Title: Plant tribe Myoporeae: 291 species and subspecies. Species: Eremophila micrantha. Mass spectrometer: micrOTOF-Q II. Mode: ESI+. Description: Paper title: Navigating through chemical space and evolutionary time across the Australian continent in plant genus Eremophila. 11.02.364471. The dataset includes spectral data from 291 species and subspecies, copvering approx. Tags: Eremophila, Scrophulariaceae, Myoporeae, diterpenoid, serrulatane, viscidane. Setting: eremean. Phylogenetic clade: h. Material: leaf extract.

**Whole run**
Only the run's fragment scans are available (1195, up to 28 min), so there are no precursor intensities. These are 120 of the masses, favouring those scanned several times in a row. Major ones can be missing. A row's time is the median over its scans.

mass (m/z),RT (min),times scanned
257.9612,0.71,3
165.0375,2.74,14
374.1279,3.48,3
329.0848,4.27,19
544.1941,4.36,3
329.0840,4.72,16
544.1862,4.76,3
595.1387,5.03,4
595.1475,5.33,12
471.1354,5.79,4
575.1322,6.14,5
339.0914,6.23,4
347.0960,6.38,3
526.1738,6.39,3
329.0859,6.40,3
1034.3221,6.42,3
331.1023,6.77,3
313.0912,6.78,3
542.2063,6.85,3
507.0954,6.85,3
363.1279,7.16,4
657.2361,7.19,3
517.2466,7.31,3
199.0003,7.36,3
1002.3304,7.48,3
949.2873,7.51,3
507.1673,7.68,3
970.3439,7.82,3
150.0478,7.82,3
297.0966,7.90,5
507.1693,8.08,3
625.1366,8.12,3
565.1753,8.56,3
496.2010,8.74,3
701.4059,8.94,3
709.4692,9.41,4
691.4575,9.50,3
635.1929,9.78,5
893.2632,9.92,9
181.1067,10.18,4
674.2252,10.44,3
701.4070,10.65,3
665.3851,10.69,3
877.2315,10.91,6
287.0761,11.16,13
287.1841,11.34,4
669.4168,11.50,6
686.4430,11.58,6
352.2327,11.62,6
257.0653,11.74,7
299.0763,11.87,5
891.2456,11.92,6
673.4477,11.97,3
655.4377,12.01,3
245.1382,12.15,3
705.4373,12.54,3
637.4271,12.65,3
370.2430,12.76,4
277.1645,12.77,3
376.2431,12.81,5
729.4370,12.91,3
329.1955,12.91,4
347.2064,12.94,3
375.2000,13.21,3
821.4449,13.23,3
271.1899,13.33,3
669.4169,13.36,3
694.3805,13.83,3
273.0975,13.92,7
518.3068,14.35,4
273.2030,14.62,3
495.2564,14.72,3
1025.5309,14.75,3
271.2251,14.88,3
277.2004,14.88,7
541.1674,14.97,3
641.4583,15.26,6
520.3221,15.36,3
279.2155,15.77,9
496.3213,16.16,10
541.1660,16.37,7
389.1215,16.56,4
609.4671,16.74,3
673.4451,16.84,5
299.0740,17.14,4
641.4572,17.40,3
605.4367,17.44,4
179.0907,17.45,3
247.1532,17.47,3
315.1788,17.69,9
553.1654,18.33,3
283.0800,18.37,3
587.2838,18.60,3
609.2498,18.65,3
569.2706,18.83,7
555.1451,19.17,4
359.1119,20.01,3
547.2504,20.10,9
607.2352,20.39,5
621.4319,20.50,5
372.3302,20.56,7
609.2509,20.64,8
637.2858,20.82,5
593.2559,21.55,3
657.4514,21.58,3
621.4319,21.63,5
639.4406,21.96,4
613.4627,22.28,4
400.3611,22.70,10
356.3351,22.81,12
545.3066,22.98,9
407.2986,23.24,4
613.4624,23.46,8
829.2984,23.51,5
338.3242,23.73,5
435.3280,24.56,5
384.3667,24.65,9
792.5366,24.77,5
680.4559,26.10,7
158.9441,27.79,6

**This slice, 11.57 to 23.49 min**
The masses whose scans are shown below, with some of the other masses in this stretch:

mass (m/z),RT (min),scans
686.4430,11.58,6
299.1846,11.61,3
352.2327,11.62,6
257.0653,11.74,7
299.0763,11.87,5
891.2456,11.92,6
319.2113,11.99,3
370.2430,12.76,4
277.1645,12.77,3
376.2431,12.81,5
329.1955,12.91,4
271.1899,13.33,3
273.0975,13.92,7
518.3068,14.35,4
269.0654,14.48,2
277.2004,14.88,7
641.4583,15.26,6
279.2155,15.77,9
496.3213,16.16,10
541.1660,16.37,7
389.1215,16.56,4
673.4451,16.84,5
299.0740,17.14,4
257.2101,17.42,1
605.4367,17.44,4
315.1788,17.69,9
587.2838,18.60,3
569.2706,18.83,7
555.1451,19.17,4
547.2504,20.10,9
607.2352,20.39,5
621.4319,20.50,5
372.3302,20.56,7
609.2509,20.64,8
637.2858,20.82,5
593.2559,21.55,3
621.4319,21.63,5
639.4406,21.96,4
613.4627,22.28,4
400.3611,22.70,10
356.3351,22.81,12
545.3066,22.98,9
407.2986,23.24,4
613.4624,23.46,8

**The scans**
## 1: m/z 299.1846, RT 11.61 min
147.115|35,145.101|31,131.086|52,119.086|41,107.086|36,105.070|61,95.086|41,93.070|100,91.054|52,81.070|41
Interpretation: Ion C16H27O5+, likely [M+H]+ of C16H26O5; structure open.
Annotated peaks: 145.101 C11H13+; 131.086 C10H11+; 119.086 C9H11+; 107.086 C8H11+; 105.070 C8H9+; 95.086 C7H11+; 93.070 C7H9+; 91.054 C7H7+; 81.070 C6H9+

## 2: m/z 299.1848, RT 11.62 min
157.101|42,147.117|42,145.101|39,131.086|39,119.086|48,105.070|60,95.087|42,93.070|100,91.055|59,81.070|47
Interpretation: Ion C16H27O5+, likely [M+H]+ of C16H26O5; structure open.
Annotated peaks: 157.101 C12H13+; 147.117 C11H15+; 145.101 C11H13+; 131.086 C10H11+; 119.086 C9H11+; 105.070 C8H9+; 95.087 C7H11+; 93.070 C7H9+; 91.055 C7H7+; 81.070 C6H9+

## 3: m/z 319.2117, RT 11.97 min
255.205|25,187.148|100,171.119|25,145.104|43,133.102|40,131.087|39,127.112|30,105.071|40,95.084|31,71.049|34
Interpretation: Ion formula probably C16H31O6+. The call may need more than this one scan.
Annotated peaks: 187.148 C14H19+; 133.102 C10H13+; 131.087 C10H11+; 127.112 C8H15O+; 105.071 C8H9+; 95.084 C7H11+; 71.049 C4H7O+

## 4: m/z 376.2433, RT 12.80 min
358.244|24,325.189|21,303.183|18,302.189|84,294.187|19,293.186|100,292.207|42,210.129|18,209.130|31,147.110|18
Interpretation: Ion formula probably C22H34NO4+. This scan alone may not settle the call.

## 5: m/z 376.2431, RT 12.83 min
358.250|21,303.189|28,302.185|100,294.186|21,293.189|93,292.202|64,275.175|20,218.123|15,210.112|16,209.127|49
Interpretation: Ion formula probably C22H34NO4+. This scan alone may not settle the call.
Annotated peaks: 294.186 C20H24NO+; 293.189 C21H25O+; 210.112 C11H16NO3+

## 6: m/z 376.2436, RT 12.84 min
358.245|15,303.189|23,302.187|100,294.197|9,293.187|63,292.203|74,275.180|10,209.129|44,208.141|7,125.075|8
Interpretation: Ion formula probably C22H34NO4+. This scan alone may not settle the call.
Annotated peaks: 293.187 C21H25O+; 275.180 C21H23+

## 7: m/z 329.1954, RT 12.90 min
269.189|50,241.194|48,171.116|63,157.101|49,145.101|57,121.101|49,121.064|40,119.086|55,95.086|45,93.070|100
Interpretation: Ion formula probably C17H29O6+. The call may need more than this one scan.
Structure candidates for C17H28O6 [M+H]+, most likely first: 2,3-bis(butoxycarbonyl)cyclohexane-1-carboxylic acid, CCCCOC(=O)C1CCCC(C(=O)O)C1C(=O)OCCCC (9%); 3,5-bis(butoxycarbonyl)cyclohexane-1-carboxylic acid, CCCCOC(=O)C1CC(C(=O)O)CC(C(=O)OCCCC)C1 (5%); 3,4-bis(butoxycarbonyl)cyclohexane-1-carboxylic acid, CCCCOC(=O)C1CCC(C(=O)O)CC1C(=O)OCCCC (4%); CC(C)COC(=O)C1CCCC(C(=O)O)C1C(=O)OCC(C)C (4%); 2,6-bis(butoxycarbonyl)cyclohexane-1-carboxylic acid, CCCCOC(=O)C1CCCC(C(=O)OCCCC)C1C(=O)O (3%); other (75%)
Annotated peaks: 171.116 C13H15+; 157.101 C12H13+; 145.101 C11H13+; 121.101 C9H13+; 121.064 C8H9O+; 119.086 C9H11+; 95.086 C7H11+; 93.070 C7H9+

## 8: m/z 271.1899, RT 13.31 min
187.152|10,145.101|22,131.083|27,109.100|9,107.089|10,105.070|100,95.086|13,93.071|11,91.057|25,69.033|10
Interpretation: Ion formula probably C15H27O4+. This scan alone may not settle the call.
Annotated peaks: 145.101 C11H13+; 109.100 C8H13+; 105.070 C8H9+; 95.086 C7H11+; 93.071 C7H9+; 69.033 C4H5O+

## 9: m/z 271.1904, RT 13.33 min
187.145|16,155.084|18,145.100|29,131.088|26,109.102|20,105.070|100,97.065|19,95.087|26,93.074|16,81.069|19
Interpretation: Ion formula probably C15H27O4+.
Annotated peaks: 155.084 C12H11+; 145.100 C11H13+; 109.102 C8H13+; 105.070 C8H9+; 97.065 C6H9O+; 95.087 C7H11+; 81.069 C6H9+

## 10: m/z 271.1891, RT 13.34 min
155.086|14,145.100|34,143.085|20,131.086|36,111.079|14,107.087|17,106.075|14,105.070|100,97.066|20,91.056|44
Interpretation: Ion formula probably C15H27O4+. This scan alone may not settle the call.
Annotated peaks: 155.086 C12H11+; 145.100 C11H13+; 143.085 C11H11+; 131.086 C10H11+; 111.079 C7H11O+; 107.087 C8H11+; 105.070 C8H9+; 97.066 C6H9O+; 91.056 C7H7+

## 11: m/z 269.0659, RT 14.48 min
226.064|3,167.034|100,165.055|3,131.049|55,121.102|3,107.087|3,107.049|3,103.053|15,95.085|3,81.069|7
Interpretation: Likely calcium adduct ion: CaC11H17O5+.

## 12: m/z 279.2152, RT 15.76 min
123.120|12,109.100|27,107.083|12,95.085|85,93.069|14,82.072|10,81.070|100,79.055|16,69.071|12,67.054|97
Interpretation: Ion formula probably C14H31O5+. The call may need more than this one scan.
Annotated peaks: 109.100 C8H13+; 95.085 C7H11+; 93.069 C7H9+; 81.070 C6H9+; 79.055 C6H7+; 69.071 C5H9+; 67.054 C5H7+

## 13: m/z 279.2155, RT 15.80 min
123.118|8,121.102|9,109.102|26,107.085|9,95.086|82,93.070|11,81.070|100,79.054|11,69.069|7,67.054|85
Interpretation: Ion formula probably C14H31O5+. The call may need more than this one scan.
Annotated peaks: 123.118 C9H15+; 121.102 C9H13+; 109.102 C8H13+; 107.085 C8H11+; 95.086 C7H11+; 93.070 C7H9+; 81.070 C6H9+; 79.054 C6H7+; 69.069 C5H9+; 67.054 C5H7+

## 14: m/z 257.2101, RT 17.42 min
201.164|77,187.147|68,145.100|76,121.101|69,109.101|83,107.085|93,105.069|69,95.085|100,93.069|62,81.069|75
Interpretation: Ion formula probably C15H29O3+. This scan alone may not settle the call.
Annotated peaks: 187.147 C14H19+; 121.101 C9H13+; 109.101 C8H13+; 107.085 C8H11+; 105.069 C8H9+; 95.085 C7H11+; 93.069 C7H9+; 81.069 C6H9+

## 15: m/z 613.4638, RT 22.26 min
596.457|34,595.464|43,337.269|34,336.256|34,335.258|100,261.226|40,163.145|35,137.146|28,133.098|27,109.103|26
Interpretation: Ion formula probably C35H65O8+. This scan alone may not settle the call.

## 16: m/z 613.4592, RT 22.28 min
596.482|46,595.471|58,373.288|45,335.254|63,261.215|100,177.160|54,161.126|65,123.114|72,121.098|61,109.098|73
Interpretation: Ion formula probably C35H65O8+. This scan alone may not settle the call.

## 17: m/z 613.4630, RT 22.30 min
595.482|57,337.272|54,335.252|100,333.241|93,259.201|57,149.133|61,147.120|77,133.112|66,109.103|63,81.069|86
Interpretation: Ion C35H65O8+, likely [M+H]+ of C35H64O8; structure open.

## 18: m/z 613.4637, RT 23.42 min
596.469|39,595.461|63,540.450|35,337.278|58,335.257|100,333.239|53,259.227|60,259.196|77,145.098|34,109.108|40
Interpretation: Ion formula probably C35H65O8+. This scan alone may not settle the call.

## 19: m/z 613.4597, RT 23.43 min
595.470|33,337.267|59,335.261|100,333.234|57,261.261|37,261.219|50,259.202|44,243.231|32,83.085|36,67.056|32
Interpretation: Ion formula probably C35H65O8+. This scan alone may not settle the call.

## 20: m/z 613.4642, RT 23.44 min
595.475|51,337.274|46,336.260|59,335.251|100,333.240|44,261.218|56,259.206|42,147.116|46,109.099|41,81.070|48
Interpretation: Ion formula probably C35H65O8+. This scan alone may not settle the call.

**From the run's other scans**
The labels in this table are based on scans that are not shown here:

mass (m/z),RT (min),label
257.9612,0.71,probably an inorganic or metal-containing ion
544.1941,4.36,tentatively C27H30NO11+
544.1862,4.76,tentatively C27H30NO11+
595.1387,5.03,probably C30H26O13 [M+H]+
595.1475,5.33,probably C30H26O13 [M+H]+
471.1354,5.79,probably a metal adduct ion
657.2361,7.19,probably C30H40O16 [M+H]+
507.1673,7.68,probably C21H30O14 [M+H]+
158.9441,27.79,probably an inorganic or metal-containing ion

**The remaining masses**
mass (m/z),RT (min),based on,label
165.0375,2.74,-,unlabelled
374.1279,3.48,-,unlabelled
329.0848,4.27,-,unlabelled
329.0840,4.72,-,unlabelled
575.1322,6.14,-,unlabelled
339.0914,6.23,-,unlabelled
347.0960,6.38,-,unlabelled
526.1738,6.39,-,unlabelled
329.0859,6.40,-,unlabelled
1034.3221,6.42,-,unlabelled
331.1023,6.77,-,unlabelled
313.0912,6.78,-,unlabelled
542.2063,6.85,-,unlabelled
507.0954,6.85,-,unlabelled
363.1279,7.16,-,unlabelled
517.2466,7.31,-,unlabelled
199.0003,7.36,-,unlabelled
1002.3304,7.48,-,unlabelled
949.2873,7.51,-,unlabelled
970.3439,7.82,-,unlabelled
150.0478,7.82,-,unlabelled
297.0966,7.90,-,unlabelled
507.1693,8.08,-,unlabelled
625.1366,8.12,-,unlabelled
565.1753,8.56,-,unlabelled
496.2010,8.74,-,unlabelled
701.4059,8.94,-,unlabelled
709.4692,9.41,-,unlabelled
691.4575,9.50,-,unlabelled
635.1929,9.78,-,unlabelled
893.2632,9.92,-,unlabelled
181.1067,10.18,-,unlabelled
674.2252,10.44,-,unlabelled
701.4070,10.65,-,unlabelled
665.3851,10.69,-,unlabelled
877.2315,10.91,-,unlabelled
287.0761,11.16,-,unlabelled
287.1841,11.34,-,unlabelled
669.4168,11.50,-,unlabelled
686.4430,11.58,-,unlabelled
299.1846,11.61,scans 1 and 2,probably C16H26O5 [M+H]+
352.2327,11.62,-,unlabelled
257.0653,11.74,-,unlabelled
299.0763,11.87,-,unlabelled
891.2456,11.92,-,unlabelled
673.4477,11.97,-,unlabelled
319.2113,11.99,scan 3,tentatively C16H31O6+
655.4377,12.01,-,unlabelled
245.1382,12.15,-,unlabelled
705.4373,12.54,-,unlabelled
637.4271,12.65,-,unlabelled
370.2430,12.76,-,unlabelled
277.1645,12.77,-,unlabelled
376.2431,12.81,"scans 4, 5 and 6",tentatively C22H34NO4+
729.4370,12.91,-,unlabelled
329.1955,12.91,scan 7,tentatively C17H29O6+
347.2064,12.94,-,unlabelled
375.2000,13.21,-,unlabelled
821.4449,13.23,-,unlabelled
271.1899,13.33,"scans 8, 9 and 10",tentatively C15H27O4+
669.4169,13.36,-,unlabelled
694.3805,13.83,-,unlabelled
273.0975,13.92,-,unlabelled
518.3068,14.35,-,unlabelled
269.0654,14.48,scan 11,probably a calcium adduct ion
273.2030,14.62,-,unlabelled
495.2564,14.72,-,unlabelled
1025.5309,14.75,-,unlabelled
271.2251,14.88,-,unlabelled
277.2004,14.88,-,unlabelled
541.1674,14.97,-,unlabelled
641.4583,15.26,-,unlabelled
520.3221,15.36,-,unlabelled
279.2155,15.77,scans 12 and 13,tentatively C14H31O5+
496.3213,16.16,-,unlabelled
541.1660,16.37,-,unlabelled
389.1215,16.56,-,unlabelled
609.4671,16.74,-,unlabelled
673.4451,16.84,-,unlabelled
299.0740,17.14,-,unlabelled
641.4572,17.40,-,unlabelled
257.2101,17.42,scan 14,tentatively C15H29O3+
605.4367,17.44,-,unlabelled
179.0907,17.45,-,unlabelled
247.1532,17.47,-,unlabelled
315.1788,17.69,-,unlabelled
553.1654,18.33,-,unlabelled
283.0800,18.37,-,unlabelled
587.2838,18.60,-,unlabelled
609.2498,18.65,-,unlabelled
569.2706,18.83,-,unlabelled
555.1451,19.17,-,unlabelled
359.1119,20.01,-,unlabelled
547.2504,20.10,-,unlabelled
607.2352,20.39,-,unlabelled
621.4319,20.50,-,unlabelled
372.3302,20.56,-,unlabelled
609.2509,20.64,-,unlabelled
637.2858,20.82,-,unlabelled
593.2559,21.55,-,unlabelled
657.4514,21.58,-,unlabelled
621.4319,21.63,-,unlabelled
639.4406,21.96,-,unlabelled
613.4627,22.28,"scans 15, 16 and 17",probably C35H64O8 [M+H]+
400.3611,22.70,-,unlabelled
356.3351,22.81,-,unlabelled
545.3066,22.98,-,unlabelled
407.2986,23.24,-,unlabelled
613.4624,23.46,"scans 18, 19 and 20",tentatively C35H65O8+
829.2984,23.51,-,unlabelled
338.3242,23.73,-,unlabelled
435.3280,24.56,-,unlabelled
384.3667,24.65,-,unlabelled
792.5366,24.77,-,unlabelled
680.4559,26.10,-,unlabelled